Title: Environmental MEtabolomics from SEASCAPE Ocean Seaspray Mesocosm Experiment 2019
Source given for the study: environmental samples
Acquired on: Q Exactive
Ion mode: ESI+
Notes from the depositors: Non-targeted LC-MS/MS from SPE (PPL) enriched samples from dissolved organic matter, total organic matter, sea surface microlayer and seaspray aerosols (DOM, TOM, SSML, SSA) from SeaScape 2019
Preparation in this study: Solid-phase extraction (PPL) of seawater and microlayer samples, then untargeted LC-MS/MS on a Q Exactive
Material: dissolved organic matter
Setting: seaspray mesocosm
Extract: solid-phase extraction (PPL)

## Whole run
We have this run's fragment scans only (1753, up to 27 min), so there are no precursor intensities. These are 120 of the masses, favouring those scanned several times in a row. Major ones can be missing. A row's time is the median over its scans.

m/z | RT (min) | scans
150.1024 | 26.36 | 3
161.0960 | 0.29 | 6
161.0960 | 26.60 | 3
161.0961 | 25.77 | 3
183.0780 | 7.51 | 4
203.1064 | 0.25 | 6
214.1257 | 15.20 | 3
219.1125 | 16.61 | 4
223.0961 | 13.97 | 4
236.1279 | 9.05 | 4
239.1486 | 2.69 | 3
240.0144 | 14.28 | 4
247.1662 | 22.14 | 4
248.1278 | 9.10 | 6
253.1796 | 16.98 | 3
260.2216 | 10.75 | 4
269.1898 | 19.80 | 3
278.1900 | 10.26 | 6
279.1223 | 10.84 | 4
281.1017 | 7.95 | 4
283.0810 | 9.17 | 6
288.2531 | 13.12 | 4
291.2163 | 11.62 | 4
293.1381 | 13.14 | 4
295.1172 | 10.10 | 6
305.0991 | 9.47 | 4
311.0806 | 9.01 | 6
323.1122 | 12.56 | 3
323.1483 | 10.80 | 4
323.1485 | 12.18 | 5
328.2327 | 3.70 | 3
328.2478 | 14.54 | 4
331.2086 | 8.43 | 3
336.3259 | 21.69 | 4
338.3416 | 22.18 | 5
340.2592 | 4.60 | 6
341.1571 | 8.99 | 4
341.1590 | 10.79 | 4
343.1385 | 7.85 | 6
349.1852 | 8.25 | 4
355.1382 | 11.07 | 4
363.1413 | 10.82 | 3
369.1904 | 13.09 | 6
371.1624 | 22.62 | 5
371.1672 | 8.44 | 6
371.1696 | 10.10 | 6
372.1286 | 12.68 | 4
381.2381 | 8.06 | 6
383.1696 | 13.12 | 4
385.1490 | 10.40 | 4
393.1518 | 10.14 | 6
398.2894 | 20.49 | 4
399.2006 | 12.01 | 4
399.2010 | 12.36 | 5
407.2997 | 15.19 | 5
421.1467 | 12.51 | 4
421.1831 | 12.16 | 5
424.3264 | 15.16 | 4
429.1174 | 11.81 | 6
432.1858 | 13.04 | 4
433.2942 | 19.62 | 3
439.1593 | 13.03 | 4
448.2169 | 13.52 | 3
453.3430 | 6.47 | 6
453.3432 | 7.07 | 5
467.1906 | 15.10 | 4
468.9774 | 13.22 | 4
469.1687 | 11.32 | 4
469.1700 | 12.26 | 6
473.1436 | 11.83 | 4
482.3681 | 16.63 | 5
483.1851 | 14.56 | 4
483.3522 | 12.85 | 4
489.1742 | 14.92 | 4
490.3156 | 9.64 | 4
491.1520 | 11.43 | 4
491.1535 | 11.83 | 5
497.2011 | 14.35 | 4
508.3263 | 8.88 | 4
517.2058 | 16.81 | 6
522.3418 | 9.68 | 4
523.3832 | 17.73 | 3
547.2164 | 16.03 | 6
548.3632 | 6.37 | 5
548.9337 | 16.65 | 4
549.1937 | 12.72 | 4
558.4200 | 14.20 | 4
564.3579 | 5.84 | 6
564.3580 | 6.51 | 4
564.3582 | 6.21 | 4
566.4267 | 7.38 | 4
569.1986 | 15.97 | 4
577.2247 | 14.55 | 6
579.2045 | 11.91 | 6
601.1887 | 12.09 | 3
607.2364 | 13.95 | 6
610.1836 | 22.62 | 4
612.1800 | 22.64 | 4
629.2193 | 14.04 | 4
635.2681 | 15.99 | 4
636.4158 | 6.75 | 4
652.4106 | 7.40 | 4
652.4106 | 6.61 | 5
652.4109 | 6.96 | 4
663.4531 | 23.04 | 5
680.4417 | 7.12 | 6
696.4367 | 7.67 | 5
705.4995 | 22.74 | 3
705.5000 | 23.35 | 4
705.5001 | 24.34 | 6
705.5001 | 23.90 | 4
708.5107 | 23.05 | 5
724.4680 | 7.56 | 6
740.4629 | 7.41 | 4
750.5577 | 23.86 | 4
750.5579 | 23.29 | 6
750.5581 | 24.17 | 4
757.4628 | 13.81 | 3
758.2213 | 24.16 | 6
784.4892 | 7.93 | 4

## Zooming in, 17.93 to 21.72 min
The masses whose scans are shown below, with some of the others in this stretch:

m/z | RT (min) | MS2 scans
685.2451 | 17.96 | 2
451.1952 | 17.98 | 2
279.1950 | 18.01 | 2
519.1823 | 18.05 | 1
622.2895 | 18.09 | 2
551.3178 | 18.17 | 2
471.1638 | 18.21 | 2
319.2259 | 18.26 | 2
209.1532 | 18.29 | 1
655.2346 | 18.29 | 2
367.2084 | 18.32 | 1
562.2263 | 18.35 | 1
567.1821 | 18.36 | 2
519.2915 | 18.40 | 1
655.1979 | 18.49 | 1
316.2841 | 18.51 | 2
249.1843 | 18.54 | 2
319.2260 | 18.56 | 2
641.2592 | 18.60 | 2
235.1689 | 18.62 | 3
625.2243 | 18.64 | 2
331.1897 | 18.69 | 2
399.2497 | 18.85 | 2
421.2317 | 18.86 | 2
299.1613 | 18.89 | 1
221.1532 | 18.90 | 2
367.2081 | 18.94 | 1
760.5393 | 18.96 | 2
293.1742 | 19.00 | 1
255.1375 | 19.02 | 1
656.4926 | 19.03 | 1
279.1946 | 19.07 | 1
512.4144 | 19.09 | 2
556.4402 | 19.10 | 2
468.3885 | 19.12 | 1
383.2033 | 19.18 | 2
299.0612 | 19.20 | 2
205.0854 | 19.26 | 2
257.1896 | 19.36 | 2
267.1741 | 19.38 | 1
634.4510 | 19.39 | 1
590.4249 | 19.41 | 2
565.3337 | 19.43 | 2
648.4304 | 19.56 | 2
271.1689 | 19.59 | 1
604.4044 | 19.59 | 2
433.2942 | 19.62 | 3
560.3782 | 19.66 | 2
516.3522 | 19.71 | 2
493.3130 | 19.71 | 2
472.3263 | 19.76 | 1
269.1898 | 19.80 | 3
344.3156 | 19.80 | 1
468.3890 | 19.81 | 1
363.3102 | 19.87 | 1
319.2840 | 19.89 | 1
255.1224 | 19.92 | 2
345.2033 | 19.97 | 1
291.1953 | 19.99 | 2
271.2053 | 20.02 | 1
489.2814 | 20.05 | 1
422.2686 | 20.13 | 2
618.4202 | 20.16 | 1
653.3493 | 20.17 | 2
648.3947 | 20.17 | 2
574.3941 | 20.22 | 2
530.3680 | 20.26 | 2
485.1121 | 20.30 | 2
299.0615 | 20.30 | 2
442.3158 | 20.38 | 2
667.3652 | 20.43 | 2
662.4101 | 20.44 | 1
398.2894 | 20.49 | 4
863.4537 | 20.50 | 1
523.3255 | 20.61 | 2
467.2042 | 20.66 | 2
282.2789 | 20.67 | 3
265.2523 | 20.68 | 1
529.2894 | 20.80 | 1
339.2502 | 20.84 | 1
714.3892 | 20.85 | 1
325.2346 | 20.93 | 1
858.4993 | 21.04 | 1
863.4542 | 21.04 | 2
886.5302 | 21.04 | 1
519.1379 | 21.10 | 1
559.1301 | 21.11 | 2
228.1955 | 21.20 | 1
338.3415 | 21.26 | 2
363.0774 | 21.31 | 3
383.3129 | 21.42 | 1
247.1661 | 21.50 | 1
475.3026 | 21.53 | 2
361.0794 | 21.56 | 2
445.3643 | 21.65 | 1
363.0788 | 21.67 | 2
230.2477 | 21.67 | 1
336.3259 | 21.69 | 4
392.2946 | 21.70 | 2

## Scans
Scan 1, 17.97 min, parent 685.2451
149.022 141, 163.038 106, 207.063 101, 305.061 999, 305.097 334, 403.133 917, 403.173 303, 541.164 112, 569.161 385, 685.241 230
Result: Composition C33H42NaO14+; not identified further. Another ion of the same compound would help confirm this.

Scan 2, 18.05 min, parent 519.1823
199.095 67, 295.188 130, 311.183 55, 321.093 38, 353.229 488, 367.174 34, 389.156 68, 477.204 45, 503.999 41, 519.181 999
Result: Best ion formula, uncertain: C24H32NaO11+. Another ion of the same compound would help confirm this.

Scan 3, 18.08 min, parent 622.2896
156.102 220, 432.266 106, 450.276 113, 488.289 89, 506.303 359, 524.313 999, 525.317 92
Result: Losses from the precursor: H3PO4 to 524.313. Low-mass fragments fit 156.102 C8H14NO2+. Ranked ion formulas (unconfirmed): C33H46NNaO7P+, score 0.09. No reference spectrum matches.

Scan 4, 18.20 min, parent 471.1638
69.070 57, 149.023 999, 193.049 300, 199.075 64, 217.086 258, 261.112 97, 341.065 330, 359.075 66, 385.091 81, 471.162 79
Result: Ranked ion formulas (unconfirmed): C25H27O9+, score 0.85; C17H31N2O11S+, score 0.12. If C25H27O9+: fragment formulas: 385.091 C20H17O8+, 359.075 C18H15O8+, 341.065 C18H13O7+, 261.112 C15H17O4+, 217.086 C13H13O3+, 199.075 C13H11O2+, 193.049 C10H9O4+, 149.023 C8H5O3+, 69.070 C5H9+. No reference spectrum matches.

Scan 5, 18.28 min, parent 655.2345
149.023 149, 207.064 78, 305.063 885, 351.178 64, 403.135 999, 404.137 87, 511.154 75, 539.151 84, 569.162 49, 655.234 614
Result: Best ion formula, uncertain: C32H40NaO13+. Confidence 0.69.
Peak formulas, by exact mass: 655.234: C32H40NaO13+ precursor; 569.162: C27H30NaO12+ loss of C5H10O; 539.151: C26H28NaO11+ loss of C6H12O2; 403.135: C19H24NaO8+; 305.063: C13H14NaO7+; 149.023: C8H5O3+

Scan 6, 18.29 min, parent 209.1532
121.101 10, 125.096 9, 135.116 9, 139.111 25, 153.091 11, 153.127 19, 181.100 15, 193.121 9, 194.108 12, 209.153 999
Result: Composition C13H21O2+; not identified further. Confidence 0.99.
Peak formulas, by exact mass: 209.153: C13H21O2+ precursor; 193.121: C12H17O2+ loss of CH4; 153.127: C10H17O+ loss of C3H4O; 153.091: C9H13O2+ loss of C4H8; 139.111: C9H15O+ loss of C4H6O; 135.116: C10H15+ loss of C3H6O2; 125.096: C8H13O+ loss of C5H8O; 121.101: C9H13+ loss of C4H8O2

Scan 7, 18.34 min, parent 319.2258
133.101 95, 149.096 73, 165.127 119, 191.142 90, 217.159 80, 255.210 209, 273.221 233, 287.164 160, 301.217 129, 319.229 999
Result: Losses from the precursor: CH2O2 to 273.221, CH2O2 + H2O to 255.210. Low-mass fragments fit 165.127 C11H17O+, 149.096 C10H13O+, 133.101 C10H13+. No formula scored well. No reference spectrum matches.

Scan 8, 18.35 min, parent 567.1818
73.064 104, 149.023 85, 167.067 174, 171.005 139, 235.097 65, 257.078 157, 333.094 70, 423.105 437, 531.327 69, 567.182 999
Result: C28H32NaO11+; most likely C28H32O11 as [M+Na]+. No structure assigned. Confidence 0.94. Likely class: Benzene and substituted derivatives.
Peak formulas, by exact mass: 567.182: C28H32NaO11+ precursor; 423.105: C21H20NaO8+ loss of C7H12O3; 333.094: C15H18NaO7+; 257.078: C13H14NaO4+; 235.097: C13H15O4+; 167.067: C7H12NaO3+; 149.023: C8H5O3+; 73.064: C4H9O+

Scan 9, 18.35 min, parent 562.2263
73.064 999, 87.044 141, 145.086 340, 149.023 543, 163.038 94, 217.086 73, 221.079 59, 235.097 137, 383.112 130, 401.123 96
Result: Elutes with scan 8, and the two masses fit one molecule, C28H32O11, as [M+Na]+ there and [M+NH4]+ here. That would make the ion C28H36NO11+.
Peak formulas, by exact mass: 401.123: C21H21O8+ loss of C7H15NO3; 383.112: C21H19O7+ loss of C7H17NO4; 235.097: C13H15O4+; 217.086: C13H13O3+; 163.038: C9H7O3+; 149.023: C8H5O3+; 145.086: C7H13O3+; 87.044: C4H7O2+; 73.064: C4H9O+

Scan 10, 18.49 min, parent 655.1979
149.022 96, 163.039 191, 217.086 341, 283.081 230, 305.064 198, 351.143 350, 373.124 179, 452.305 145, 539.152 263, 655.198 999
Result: C31H36NaO14+; most likely C31H36O14 as [M+Na]+. No structure assigned. Confidence 0.95.
Peak formulas, by exact mass: 655.198: C31H36NaO14+ precursor; 351.143: C18H23O7+; 305.064: C15H13O7+; 283.081: C13H15O7+; 217.086: C13H13O3+; 163.039: C9H7O3+; 149.022: C8H5O3+

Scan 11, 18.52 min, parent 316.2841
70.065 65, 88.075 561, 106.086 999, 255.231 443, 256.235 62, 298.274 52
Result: [M+H]+ of C18H37NO3; probably N,N-bis(2-hydroxyethyl)tetradecanamide, CCCCCCCCCCCCCC(=O)N(CCO)CCO or a near isomer. Confidence 0.73. Likely class: Fatty Acyls.
Peak formulas, by exact mass: 298.274: C18H36NO2+ loss of H2O; 255.231: C16H31O2+ loss of C2H7NO; 106.086: C4H12NO2+; 88.075: C4H10NO+; 70.065: C4H8N+

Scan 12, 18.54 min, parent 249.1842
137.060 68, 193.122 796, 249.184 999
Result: [M+H]+ of C16H24O2, probably 3',5'-Bis(tert-butyl)-4'-hydroxyacetophenone, CC(=O)c1cc(C(C)(C)C)c(O)c(C(C)(C)C)c1. Confidence 0.84.
Peak formulas, by exact mass: 249.184: C16H25O2+ precursor; 193.122: C12H17O2+ from *c1cc(C(C)=O)cc(C(C)(C)C)c1O; 137.060: C8H9O2+ loss of C8H16
Structure candidates for C16H24O2 [M+H]+, most likely first: 3',5'-Bis(tert-butyl)-4'-hydroxyacetophenone, CC(=O)c1cc(C(C)(C)C)c(O)c(C(C)(C)C)c1 0.84; 1-(3,5-dibutyl-4-hydroxyphenyl)ethanone, CCCCc1cc(C(C)=O)cc(CCCC)c1O 0.04; something else 0.12

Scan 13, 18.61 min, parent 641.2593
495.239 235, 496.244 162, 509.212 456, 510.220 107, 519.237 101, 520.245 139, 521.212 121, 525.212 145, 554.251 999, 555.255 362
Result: C35H37N4O8+; most likely C35H36N4O8 as [M+H]+. No structure assigned. A better scan would help confirm this. Confidence 0.71.
Peak formulas, by exact mass: 525.212: C30H29N4O5+ loss of C5H8O3; 495.239: C30H31N4O3+ loss of C5H6O5

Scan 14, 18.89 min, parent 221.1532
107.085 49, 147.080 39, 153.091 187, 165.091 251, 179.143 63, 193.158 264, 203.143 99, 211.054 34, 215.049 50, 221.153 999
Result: Composition C14H21O2+; not identified further. Confidence 1.00.
Peak formulas, by exact mass: 221.153: C14H21O2+ precursor; 203.143: C14H19O+ loss of H2O; 193.158: C13H21O+ loss of CO; 179.143: C12H19O+ loss of C2H2O; 165.091: C10H13O2+ loss of C4H8; 153.091: C9H13O2+ loss of C5H8; 147.080: C10H11O+ loss of C4H10O; 107.085: C8H11+ loss of C6H10O2

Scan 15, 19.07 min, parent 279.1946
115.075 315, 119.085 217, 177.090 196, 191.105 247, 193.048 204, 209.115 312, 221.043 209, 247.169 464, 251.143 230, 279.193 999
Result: Losses from the precursor: CH4O to 247.169. Low-mass fragments fit 119.085 C9H11+, 115.075 C6H11O2+. No formula scored well. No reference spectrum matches.

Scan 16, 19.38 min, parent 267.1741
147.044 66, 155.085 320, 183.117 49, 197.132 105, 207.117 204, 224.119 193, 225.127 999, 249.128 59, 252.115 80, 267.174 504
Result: Composition C19H23O+; not identified further. Confidence 1.00.
Peak formulas, by exact mass: 267.174: C19H23O+ precursor; 225.127: C16H17O+ loss of C3H6; 224.119: C16H16O+•; 207.117: C16H15+ loss of C3H8O; 197.132: C15H17+ loss of C4H6O; 183.117: C14H15+ loss of C5H8O; 155.085: C12H11+ loss of C7H12O

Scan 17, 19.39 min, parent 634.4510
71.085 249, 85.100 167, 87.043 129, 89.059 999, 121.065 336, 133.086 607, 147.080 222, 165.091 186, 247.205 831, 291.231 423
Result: Tentative: Nonoxynol-9 (C33H60O10, [M+NH4]+), C(COCCOCCOCCOCCOCCOCCOCCOc1ccc(CCCCCCCCC)cc1)OCCO, or a close isomer. Compound class: Benzenoids > Phenol ethers.
Peak formulas, by exact mass: 291.231: C19H31O2+; 247.205: C17H27O+; 165.091: C10H13O2+; 147.080: C10H11O+; 133.086: C6H13O3+; 121.065: C8H9O+; 89.059: C4H9O2+; 87.043: C4H7O2+; 85.100: C6H13+; 71.085: C5H11+

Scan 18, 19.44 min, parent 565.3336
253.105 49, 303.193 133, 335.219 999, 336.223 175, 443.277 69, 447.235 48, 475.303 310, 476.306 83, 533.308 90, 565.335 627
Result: C29H50NaO9+; most likely C29H50O9 as [M+Na]+. No structure assigned. Confidence 0.98.
Peak formulas, by exact mass: 565.335: C29H50NaO9+ precursor; 533.308: C28H46NaO8+ loss of CH4O; 475.303: C26H44NaO6+ loss of C3H6O3; 447.235: C23H36NaO7+ loss of C6H14O2; 443.277: C25H40NaO5+ loss of C4H10O4; 335.219: C18H32NaO4+; 303.193: C17H28NaO3+; 253.105: C11H18NaO5+

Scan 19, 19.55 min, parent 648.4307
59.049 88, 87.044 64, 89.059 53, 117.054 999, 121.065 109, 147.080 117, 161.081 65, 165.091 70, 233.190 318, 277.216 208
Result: C33H62NO11+; most likely C33H58O11 as [M+NH4]+. No structure assigned. Confidence 1.00. Likely class: Benzene and substituted derivatives.
Peak formulas, by exact mass: 277.216: C18H29O2+; 233.190: C16H25O+; 165.091: C10H13O2+; 161.081: C7H13O4+; 147.080: C10H11O+; 121.065: C8H9O+; 117.054: C5H9O3+; 89.059: C4H9O2+; 87.044: C4H7O2+; 59.049: C3H7O+
Structure candidates for C33H58O11 [M+NH4]+, most likely first: COC(=O)COCCOCCOCCOCCOCCOCCOCCOCCOc1ccc(C(C)(C)CC(C)(C)C)cc1 (in silico) 0.19; CCCCCCCCc1ccc(OCCOCCOCCOCCOCCOCCOCCOCCOCC(=O)OC)cc1 0.04; something else 0.77

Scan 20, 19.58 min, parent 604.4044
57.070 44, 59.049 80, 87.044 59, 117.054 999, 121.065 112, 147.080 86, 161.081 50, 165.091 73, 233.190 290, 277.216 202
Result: C31H58NO10+; most likely C31H54O10 as [M+NH4]+. No structure assigned. Confidence 1.00. Likely class: Benzene and substituted derivatives.
Peak formulas, by exact mass: 277.216: C18H29O2+; 233.190: C16H25O+; 165.091: C10H13O2+; 161.081: C7H13O4+; 147.080: C10H11O+; 121.065: C8H9O+; 117.054: C5H9O3+; 87.044: C4H7O2+; 59.049: C3H7O+; 57.070: C4H9+
Structure candidates for C31H54O10 [M+NH4]+, most likely first: COC(=O)COCCOCCOCCOCCOCCOCCOCCOc1ccc(C(C)(C)CC(C)(C)C)cc1 (in silico) 0.17; CCCCCCCCc1ccc(OCCOCCOCCOCCOCCOCCOCCOCC(=O)OC)cc1 0.10; something else 0.73

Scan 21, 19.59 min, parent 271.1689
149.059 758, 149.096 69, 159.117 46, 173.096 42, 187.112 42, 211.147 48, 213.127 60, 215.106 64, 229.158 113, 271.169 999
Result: Composition C18H23O2+; not identified further. Confidence 0.98.
Peak formulas, by exact mass: 271.169: C18H23O2+ precursor; 229.158: C16H21O+ loss of C2H2O; 215.106: C14H15O2+ loss of C4H8; 213.127: C15H17O+ loss of C3H6O; 211.147: C16H19+ loss of C2H4O2; 187.112: C13H15O+ loss of C5H8O; 173.096: C12H13O+ loss of C6H10O; 159.117: C12H15+ loss of C6H8O2; 149.096: C10H13O+ loss of C8H10O; 149.059: C9H9O2+ loss of C9H14

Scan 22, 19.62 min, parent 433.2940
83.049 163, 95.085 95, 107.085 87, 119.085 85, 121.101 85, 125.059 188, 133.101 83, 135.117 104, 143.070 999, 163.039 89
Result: Composition C26H41O5+; not identified further. Confidence 1.00.
Peak formulas, by exact mass: 163.039: C9H7O3+; 143.070: C7H11O3+; 135.117: C10H15+; 133.101: C10H13+; 125.059: C7H9O2+; 121.101: C9H13+; 119.085: C9H11+; 107.085: C8H11+; 95.085: C7H11+; 83.049: C5H7O+

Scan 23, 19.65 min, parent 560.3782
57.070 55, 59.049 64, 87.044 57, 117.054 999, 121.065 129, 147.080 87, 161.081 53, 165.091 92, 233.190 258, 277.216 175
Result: C29H54NO9+; most likely C29H50O9 as [M+NH4]+. No structure assigned. Confidence 0.98. Likely class: Benzene and substituted derivatives.
Peak formulas, by exact mass: 277.216: C18H29O2+; 233.190: C16H25O+; 165.091: C10H13O2+; 161.081: C7H13O4+; 147.080: C10H11O+; 121.065: C8H9O+; 117.054: C5H9O3+; 87.044: C4H7O2+; 59.049: C3H7O+; 57.070: C4H9+
Structure candidates for C29H50O9 [M+NH4]+, most likely first: COC(=O)COCCOCCOCCOCCOCCOCCOc1ccc(C(C)(C)CC(C)(C)C)cc1 (in silico) 0.22; CCCCCCCCc1ccc(OCCOCCOCCOCCOCCOCCOCC(=O)OC)cc1 0.04; something else 0.74

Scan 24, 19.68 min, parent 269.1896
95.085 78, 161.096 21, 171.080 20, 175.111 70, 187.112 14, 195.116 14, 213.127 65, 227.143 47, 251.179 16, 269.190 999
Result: Composition C19H25O+; not identified further. Confidence 1.00.
Peak formulas, by exact mass: 269.190: C19H25O+ precursor; 251.179: C19H23+ loss of H2O; 227.143: C16H19O+ loss of C3H6; 213.127: C15H17O+ loss of C4H8; 195.116: C15H15+ loss of C4H10O; 187.112: C13H15O+ loss of C6H10; 175.111: C12H15O+ loss of C7H10; 171.080: C12H11O+ loss of C7H14; 161.096: C11H13O+ loss of C8H12; 95.085: C7H11+ loss of C12H14O

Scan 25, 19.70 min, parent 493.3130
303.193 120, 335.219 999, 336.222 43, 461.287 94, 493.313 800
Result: C26H46NaO7+; most likely C26H46O7 as [M+Na]+. No structure assigned. Confidence 0.98.
Peak formulas, by exact mass: 493.313: C26H46NaO7+ precursor; 461.287: C25H42NaO6+ loss of CH4O; 335.219: C18H32NaO4+ loss of C8H14O3; 303.193: C17H28NaO3+ loss of C9H18O4

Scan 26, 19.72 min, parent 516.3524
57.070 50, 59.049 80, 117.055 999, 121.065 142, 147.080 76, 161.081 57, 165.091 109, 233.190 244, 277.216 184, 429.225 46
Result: C27H50NO8+; most likely C27H46O8 as [M+NH4]+. No structure assigned. Confidence 0.98. Likely class: Benzene and substituted derivatives.
Peak formulas, by exact mass: 277.216: C18H29O2+; 233.190: C16H25O+; 165.091: C10H13O2+; 161.081: C7H13O4+; 147.080: C10H11O+; 121.065: C8H9O+; 117.055: C5H9O3+; 59.049: C3H7O+; 57.070: C4H9+
Structure candidates for C27H46O8 [M+NH4]+, most likely first: COC(=O)COCCOCCOCCOCCOCCOc1ccc(C(C)(C)CC(C)(C)C)cc1 (in silico) 0.23; something else 0.77

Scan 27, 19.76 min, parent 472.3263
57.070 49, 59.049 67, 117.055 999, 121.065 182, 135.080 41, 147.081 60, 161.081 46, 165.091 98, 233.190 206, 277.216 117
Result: Composition C25H46NO7+; not identified further. Confidence 1.00. Likely class: Benzene and substituted derivatives.
Peak formulas, by exact mass: 277.216: C18H29O2+ loss of C7H17NO5; 233.190: C16H25O+; 165.091: C10H13O2+; 161.081: C7H13O4+; 147.081: C10H11O+; 135.080: C9H11O+; 121.065: C8H9O+; 117.055: C5H9O3+; 59.049: C3H7O+; 57.070: C4H9+

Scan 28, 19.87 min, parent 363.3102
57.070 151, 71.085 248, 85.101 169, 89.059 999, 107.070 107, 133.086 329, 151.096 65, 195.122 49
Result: Formula C20H42O5, ion [M+H]+. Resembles 3,6,9,12-Tetraoxatetracosan-1-ol (CCCCCCCCCCCCOCCOCCOCCOCCO) but not peak for peak; possibly an isomer. Chain isomers are possible.
Peak formulas, by exact mass: 195.122: C8H19O5+ loss of C12H24; 151.096: C6H15O4+; 107.070: C4H11O3+; 85.101: C6H13+; 71.085: C5H11+; 57.070: C4H9+

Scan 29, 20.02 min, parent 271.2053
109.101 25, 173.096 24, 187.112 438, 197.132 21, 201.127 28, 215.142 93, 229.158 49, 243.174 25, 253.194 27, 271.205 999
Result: Composition C19H27O+; not identified further. Confidence 1.00.
Peak formulas, by exact mass: 271.205: C19H27O+ precursor; 243.174: C17H23O+ loss of C2H4; 229.158: C16H21O+ loss of C3H6; 215.142: C15H19O+ loss of C4H8; 201.127: C14H17O+ loss of C5H10; 197.132: C15H17+ loss of C4H10O; 187.112: C13H15O+ loss of C6H12; 173.096: C12H13O+ loss of C7H14; 109.101: C8H13+ loss of C11H14O

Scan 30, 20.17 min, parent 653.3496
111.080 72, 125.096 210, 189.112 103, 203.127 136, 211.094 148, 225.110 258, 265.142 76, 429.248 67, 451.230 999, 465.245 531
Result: C32H54NaO12+; most likely C32H54O12 as [M+Na]+. No structure assigned. Confidence 0.96.
Peak formulas, by exact mass: 465.245: C23H38NaO8+ loss of C9H16O4; 451.230: C22H36NaO8+; 429.248: C22H37O8+; 225.110: C10H18NaO4+; 211.094: C9H16NaO4+; 203.127: C10H19O4+; 189.112: C9H17O4+; 125.096: C8H13O+; 111.080: C7H11O+

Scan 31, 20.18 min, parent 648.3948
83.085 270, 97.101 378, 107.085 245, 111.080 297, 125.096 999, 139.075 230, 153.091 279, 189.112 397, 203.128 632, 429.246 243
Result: Elutes with scan 30, and together they fit one molecule, C32H54O12, as [M+Na]+ there and [M+NH4]+ here. The ion is then C32H58NO12+.
Peak formulas, by exact mass: 203.128: C10H19O4+; 189.112: C9H17O4+; 153.091: C9H13O2+; 139.075: C8H11O2+; 125.096: C8H13O+; 111.080: C7H11O+; 107.085: C8H11+; 97.101: C7H13+; 83.085: C6H11+

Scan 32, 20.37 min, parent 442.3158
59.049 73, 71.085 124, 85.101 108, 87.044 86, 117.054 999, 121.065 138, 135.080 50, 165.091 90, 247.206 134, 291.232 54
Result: Composition C24H44NO6+; not identified further. Confidence 1.00. Likely class: Phenol ethers.
Peak formulas, by exact mass: 291.232: C19H31O2+ loss of C5H13NO4; 247.206: C17H27O+ loss of C7H17NO5; 165.091: C10H13O2+; 135.080: C9H11O+; 121.065: C8H9O+; 117.054: C5H9O3+; 87.044: C4H7O2+; 85.101: C6H13+; 71.085: C5H11+; 59.049: C3H7O+

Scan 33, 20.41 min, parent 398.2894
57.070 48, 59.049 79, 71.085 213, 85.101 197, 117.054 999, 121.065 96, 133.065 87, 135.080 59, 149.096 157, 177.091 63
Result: C22H40NO5+; most likely C22H36O5 as [M+NH4]+. No structure assigned. Confidence 0.96.
Peak formulas, by exact mass: 177.091: C11H13O2+; 149.096: C10H13O+; 135.080: C9H11O+; 133.065: C9H9O+; 121.065: C8H9O+; 117.054: C5H9O3+; 85.101: C6H13+; 71.085: C5H11+; 59.049: C3H7O+; 57.070: C4H9+

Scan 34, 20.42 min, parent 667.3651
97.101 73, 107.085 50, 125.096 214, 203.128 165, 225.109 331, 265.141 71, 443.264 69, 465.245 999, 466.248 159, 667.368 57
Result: C33H56NaO12+; most likely C33H56O12 as [M+Na]+. No structure assigned. Confidence 0.98.
Peak formulas, by exact mass: 667.368: C33H56NaO12+ precursor; 465.245: C23H38NaO8+; 443.264: C23H39O8+; 265.141: C13H22NaO4+; 225.109: C10H18NaO4+; 203.128: C10H19O4+; 125.096: C8H13O+; 107.085: C8H11+; 97.101: C7H13+
Structure candidates for C33H56O12 [M+Na]+, most likely first: COC(=O)CCCCCCCC(=O)OCC(COC(=O)CCCCCCCC(=O)OC)OC(=O)CCCCCCCC(=O)OC (in silico) 0.20; something else 0.80

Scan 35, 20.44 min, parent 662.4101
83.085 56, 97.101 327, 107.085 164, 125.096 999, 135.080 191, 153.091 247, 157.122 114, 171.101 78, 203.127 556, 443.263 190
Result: Comes out with scan 34, and the two masses fit one molecule, C33H56O12, as [M+Na]+ there and [M+NH4]+ here. So this ion is probably C33H60NO12+.
Peak formulas, by exact mass: 443.263: C23H39O8+; 203.127: C10H19O4+; 171.101: C9H15O3+; 157.122: C9H17O2+; 153.091: C9H13O2+; 135.080: C9H11O+; 125.096: C8H13O+; 107.085: C8H11+; 97.101: C7H13+; 83.085: C6H11+
Structure candidates for C33H56O12 [M+NH4]+, most likely first: COC(=O)CCCCCCCC(=O)OCC(COC(=O)CCCCCCCC(=O)OC)OC(=O)CCCCCCCC(=O)OC (in silico) 0.17; something else 0.83

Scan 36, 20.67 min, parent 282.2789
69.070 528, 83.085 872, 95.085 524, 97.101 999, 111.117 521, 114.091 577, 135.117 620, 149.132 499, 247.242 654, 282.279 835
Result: A weak lead: FA 18:1 amide, C18H35NO, [M+H]+. Confidence 0.52.
Peak formulas, by exact mass: 282.279: C18H36NO+ precursor; 247.242: C18H31+ loss of H2O + NH3; 149.132: C11H17+; 135.117: C10H15+; 114.091: C6H12NO+ loss of C12H24; 111.117: C8H15+ loss of C10H21NO; 97.101: C7H13+ loss of C11H23NO; 95.085: C7H11+ loss of C11H25NO; 83.085: C6H11+ loss of C12H25NO; 69.070: C5H9+

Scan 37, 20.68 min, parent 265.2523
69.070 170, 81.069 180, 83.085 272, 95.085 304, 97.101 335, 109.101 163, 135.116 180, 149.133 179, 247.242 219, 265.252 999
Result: Comes out with scan 36, and the two masses fit one molecule, C18H35NO, as [M+H]+ there and [M+H-NH3]+ here. The ion is then C18H33O+.
Peak formulas, by exact mass: 265.252: C18H33O+ precursor; 247.242: C18H31+ loss of H2O; 149.133: C11H17+ loss of C7H16O; 135.116: C10H15+ loss of C8H18O; 109.101: C8H13+ loss of C10H20O; 97.101: C7H13+ loss of C11H20O; 95.085: C7H11+ loss of C11H22O; 83.085: C6H11+ loss of C12H22O; 81.069: C6H9+ loss of C12H24O; 69.070: C5H9+ loss of C13H24O

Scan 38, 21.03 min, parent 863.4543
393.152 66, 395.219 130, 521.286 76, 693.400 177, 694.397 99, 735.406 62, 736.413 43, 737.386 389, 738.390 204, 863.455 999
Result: C47H68NaO13+; most likely C47H68O13 as [M+Na]+. No structure assigned. Another ion of the same compound would help confirm this. Confidence 0.92.
Peak formulas, by exact mass: 863.455: C47H68NaO13+ precursor; 736.413: C41H61NaO10+•; 735.406: C41H60NaO10+ loss of C6H8O3; 693.400: C41H57O9+ loss of C6H11NaO4; 521.286: C30H42NaO6+; 395.219: C23H32NaO4+; 393.152: C18H26NaO8+

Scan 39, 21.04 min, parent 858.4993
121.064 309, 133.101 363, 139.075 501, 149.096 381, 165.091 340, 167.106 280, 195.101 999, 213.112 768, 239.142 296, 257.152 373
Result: Comes out with scan 38, and together they fit one molecule, C47H68O13, as [M+Na]+ there and [M+NH4]+ here. That would make the ion C47H72NO13+.
Peak formulas, by exact mass: 257.152: C17H21O2+; 239.142: C17H19O+; 213.112: C11H17O4+; 195.101: C11H15O3+; 167.106: C10H15O2+; 165.091: C10H13O2+; 149.096: C10H13O+; 139.075: C8H11O2+; 133.101: C10H13+; 121.064: C8H9O+

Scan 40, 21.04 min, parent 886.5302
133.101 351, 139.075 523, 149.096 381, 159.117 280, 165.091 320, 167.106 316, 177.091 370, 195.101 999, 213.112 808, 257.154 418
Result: C49H76NO13+; most likely C49H72O13 as [M+NH4]+. No structure assigned. Confidence 0.97.
Peak formulas, by exact mass: 257.154: C17H21O2+; 213.112: C11H17O4+; 195.101: C11H15O3+; 177.091: C11H13O2+; 167.106: C10H15O2+; 165.091: C10H13O2+; 159.117: C12H15+; 149.096: C10H13O+; 139.075: C8H11O2+; 133.101: C10H13+

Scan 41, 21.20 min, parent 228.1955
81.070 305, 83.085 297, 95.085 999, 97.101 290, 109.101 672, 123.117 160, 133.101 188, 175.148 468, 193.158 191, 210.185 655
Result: Composition C13H26NO2+; not identified further. Confidence 1.00. Likely class: Fatty Acyls.
Peak formulas, by exact mass: 210.185: C13H24NO+ loss of H2O; 193.158: C13H21O+ loss of H2O + NH3; 175.148: C13H19+ loss of 2 H2O + NH3; 133.101: C10H13+; 123.117: C9H15+ loss of C4H11NO2; 109.101: C8H13+ loss of C5H13NO2; 97.101: C7H13+ loss of C6H13NO2; 95.085: C7H11+ loss of C6H15NO2; 83.085: C6H11+ loss of C7H15NO2; 81.070: C6H9+ loss of C7H17NO2

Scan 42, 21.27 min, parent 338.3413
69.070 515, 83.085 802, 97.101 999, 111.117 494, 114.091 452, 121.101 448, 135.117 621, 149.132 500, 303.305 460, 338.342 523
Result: C22H43NO, seen as [M+H]+: FA 22:1 amide. Double-bond position and branching are not determined. (fatty acid amide).
Peak formulas, by exact mass: 338.342: C22H44NO+ precursor; 303.305: C22H39+ loss of H2O + NH3; 149.132: C11H17+; 135.117: C10H15+; 121.101: C9H13+; 114.091: C6H12NO+; 111.117: C8H15+; 97.101: C7H13+; 83.085: C6H11+; 69.070: C5H9+

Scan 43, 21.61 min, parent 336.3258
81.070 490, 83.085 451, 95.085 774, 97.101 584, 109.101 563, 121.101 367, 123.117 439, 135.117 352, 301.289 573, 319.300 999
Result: C22H42NO+; most likely C22H41NO as [M+H]+. No structure assigned. Confidence 0.94.
Peak formulas, by exact mass: 319.300: C22H39O+ loss of NH3; 301.289: C22H37+ loss of H2O + NH3; 135.117: C10H15+; 123.117: C9H15+; 121.101: C9H13+; 109.101: C8H13+; 97.101: C7H13+; 95.085: C7H11+; 83.085: C6H11+; 81.070: C6H9+

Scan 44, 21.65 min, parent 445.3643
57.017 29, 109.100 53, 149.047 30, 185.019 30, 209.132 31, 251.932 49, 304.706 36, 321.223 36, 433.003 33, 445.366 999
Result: Best ion formula, uncertain: C27H50NaO3+. Another ion of the same compound would help confirm this.

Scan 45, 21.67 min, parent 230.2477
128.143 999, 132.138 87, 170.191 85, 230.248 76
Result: Composition C14H32NO+; not identified further. Confidence 0.99.
Peak formulas, by exact mass: 230.248: C14H32NO+ precursor; 170.191: C11H24N+ loss of C3H8O; 132.138: C7H18NO+ loss of C7H14; 128.143: C8H18N+ loss of C6H14O

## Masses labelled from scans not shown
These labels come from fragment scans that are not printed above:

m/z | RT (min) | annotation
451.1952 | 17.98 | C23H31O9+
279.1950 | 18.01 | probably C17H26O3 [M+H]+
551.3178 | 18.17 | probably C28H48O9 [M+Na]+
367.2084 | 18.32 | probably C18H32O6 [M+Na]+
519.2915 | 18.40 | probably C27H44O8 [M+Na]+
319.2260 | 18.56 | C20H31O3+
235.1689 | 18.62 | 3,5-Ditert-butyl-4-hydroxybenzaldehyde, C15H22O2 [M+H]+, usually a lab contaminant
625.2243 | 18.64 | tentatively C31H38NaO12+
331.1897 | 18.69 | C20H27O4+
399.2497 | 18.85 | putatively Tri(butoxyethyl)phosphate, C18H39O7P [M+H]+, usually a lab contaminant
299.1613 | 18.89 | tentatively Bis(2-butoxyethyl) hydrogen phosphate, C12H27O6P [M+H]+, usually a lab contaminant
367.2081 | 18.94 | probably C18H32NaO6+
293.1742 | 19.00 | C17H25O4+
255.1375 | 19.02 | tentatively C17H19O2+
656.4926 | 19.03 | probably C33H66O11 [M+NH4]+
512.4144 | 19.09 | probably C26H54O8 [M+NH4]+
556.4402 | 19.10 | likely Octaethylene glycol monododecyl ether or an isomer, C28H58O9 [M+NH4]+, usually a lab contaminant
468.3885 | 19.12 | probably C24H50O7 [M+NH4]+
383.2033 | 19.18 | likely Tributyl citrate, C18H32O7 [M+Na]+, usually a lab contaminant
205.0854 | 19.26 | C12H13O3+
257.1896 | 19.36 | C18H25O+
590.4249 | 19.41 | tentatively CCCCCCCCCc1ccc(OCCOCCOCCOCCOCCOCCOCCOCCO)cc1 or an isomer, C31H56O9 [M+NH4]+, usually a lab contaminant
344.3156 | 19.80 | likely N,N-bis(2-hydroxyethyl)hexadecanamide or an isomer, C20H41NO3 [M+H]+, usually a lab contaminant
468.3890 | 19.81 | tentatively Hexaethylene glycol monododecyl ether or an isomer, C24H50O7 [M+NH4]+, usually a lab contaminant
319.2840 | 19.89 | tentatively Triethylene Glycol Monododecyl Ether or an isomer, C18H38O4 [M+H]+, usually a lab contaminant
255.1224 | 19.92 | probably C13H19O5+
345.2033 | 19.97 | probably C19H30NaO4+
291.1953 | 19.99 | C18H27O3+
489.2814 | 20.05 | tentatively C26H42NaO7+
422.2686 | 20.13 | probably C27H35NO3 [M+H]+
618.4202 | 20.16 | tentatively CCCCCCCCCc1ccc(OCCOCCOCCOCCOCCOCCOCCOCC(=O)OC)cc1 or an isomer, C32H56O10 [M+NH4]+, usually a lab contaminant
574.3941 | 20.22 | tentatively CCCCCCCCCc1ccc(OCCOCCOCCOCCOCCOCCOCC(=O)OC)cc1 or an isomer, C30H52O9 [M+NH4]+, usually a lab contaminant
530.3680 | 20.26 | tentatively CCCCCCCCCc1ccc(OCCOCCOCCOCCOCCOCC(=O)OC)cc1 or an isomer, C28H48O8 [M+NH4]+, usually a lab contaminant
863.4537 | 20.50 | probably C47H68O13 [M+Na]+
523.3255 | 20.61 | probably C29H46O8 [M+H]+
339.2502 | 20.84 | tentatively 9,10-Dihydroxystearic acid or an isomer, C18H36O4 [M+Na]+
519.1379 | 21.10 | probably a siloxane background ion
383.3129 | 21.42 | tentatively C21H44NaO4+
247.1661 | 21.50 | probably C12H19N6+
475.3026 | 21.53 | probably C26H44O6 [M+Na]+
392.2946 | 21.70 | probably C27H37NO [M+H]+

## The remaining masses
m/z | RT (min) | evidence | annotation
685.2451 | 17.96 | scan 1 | probably C33H42NaO14+
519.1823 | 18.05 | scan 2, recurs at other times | tentatively C24H32NaO11+ (perhaps background, or a peak's tail)
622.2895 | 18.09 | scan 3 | unlabelled
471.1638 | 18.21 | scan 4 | unlabelled
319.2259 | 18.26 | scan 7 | unlabelled
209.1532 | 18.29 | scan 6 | C13H21O2+
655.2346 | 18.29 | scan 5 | tentatively C32H40NaO13+
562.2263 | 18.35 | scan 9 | probably C28H32O11 [M+NH4]+
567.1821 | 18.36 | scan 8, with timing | probably [M+Na]+ of the molecule that gives 562.2263 (C28H32O11)
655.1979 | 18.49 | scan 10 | probably C31H36O14 [M+Na]+
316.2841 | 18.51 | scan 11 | likely N,N-bis(2-hydroxyethyl)tetradecanamide or an isomer, C18H37NO3 [M+H]+, usually a lab contaminant
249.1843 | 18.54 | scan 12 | likely 3',5'-Bis(tert-butyl)-4'-hydroxyacetophenone, C16H24O2 [M+H]+, usually a lab contaminant
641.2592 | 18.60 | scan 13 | probably C35H36N4O8 [M+H]+
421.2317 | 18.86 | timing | probably [M+Na]+ of the molecule that gives 399.2497 (putatively Tri(butoxyethyl)phosphate), usually a lab contaminant
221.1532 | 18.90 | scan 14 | C14H21O2+
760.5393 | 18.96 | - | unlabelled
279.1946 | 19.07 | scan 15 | unlabelled
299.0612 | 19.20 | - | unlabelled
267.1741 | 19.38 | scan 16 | C19H23O+
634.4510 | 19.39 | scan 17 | tentatively Nonoxynol-9 or an isomer, C33H60O10 [M+NH4]+, usually a lab contaminant
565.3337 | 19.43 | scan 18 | probably C29H50O9 [M+Na]+
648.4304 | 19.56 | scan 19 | probably C33H58O11 [M+NH4]+, in a PEG-type series, so probably a contaminant
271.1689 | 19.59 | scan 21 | C18H23O2+
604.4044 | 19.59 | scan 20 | probably C31H54O10 [M+NH4]+, in a PEG-type series, so probably a contaminant
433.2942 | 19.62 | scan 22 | C26H41O5+
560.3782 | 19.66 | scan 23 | probably C29H50O9 [M+NH4]+, in a PEG-type series, so probably a contaminant
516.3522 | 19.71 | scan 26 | probably C27H46O8 [M+NH4]+, in a PEG-type series, so probably a contaminant
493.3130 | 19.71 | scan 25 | probably C26H46O7 [M+Na]+
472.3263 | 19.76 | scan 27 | C25H46NO7+, in a PEG-type series, so probably a contaminant
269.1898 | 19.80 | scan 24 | C19H25O+
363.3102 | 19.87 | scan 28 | tentatively 3,6,9,12-Tetraoxatetracosan-1-ol or an isomer, C20H42O5 [M+H]+, usually a lab contaminant
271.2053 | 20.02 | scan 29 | C19H27O+
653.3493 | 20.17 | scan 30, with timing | probably [M+Na]+ of the molecule that gives 648.3947 (C32H54O12)
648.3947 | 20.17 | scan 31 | probably C32H54O12 [M+NH4]+
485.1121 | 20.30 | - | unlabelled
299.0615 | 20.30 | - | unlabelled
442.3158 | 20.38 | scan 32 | C24H44NO6+
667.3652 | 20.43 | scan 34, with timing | probably [M+Na]+ of the molecule that gives 662.4101 (C33H56O12)
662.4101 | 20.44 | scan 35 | probably C33H56O12 [M+NH4]+
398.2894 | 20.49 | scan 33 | probably C22H36O5 [M+NH4]+
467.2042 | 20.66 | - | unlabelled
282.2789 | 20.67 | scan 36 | tentatively FA 18:1 amide, C18H35NO [M+H]+, usually a lab contaminant
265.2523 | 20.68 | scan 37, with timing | probably [M+H-NH3]+ of the molecule that gives 282.2789 (tentatively FA 18:1 amide), usually a lab contaminant
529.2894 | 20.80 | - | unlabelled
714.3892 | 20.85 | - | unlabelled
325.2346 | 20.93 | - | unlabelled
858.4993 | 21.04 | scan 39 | probably C47H68O13 [M+NH4]+
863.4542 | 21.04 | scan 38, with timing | probably [M+Na]+ of the molecule that gives 858.4993 (C47H68O13)
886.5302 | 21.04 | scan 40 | probably C49H72O13 [M+NH4]+
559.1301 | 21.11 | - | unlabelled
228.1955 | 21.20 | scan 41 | C13H26NO2+
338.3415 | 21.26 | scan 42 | putatively FA 22:1 amide, C22H43NO [M+H]+, usually a lab contaminant
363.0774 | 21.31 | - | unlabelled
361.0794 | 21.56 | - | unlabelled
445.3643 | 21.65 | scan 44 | tentatively C27H50NaO3+
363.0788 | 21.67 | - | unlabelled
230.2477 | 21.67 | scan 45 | C14H32NO+
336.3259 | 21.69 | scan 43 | probably C22H41NO [M+H]+

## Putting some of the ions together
- At 18.35 min, 2 masses probably come from one molecule, C28H32O11: 562.2263 [M+NH4]+ and 567.1821 [M+Na]+.
- At 18.85 min, 2 masses probably come from one molecule, putatively Tri(butoxyethyl)phosphate (C18H39O7P), usually a lab contaminant: 399.2497 [M+H]+ and 421.2317 [M+Na]+.
- At 20.17 min, 2 masses probably come from one molecule, C32H54O12: 648.3947 [M+NH4]+ and 653.3493 [M+Na]+.
- At 20.44 min, 2 masses probably come from one molecule, C33H56O12: 662.4101 [M+NH4]+ and 667.3652 [M+Na]+.
- At 20.67 min, 2 masses probably come from one molecule, tentatively FA 18:1 amide (C18H35NO), usually a lab contaminant: 282.2789 [M+H]+ and 265.2523 [M+H-NH3]+.
- At 21.04 min, 2 masses probably come from one molecule, C47H68O13: 858.4993 [M+NH4]+ and 863.4542 [M+Na]+.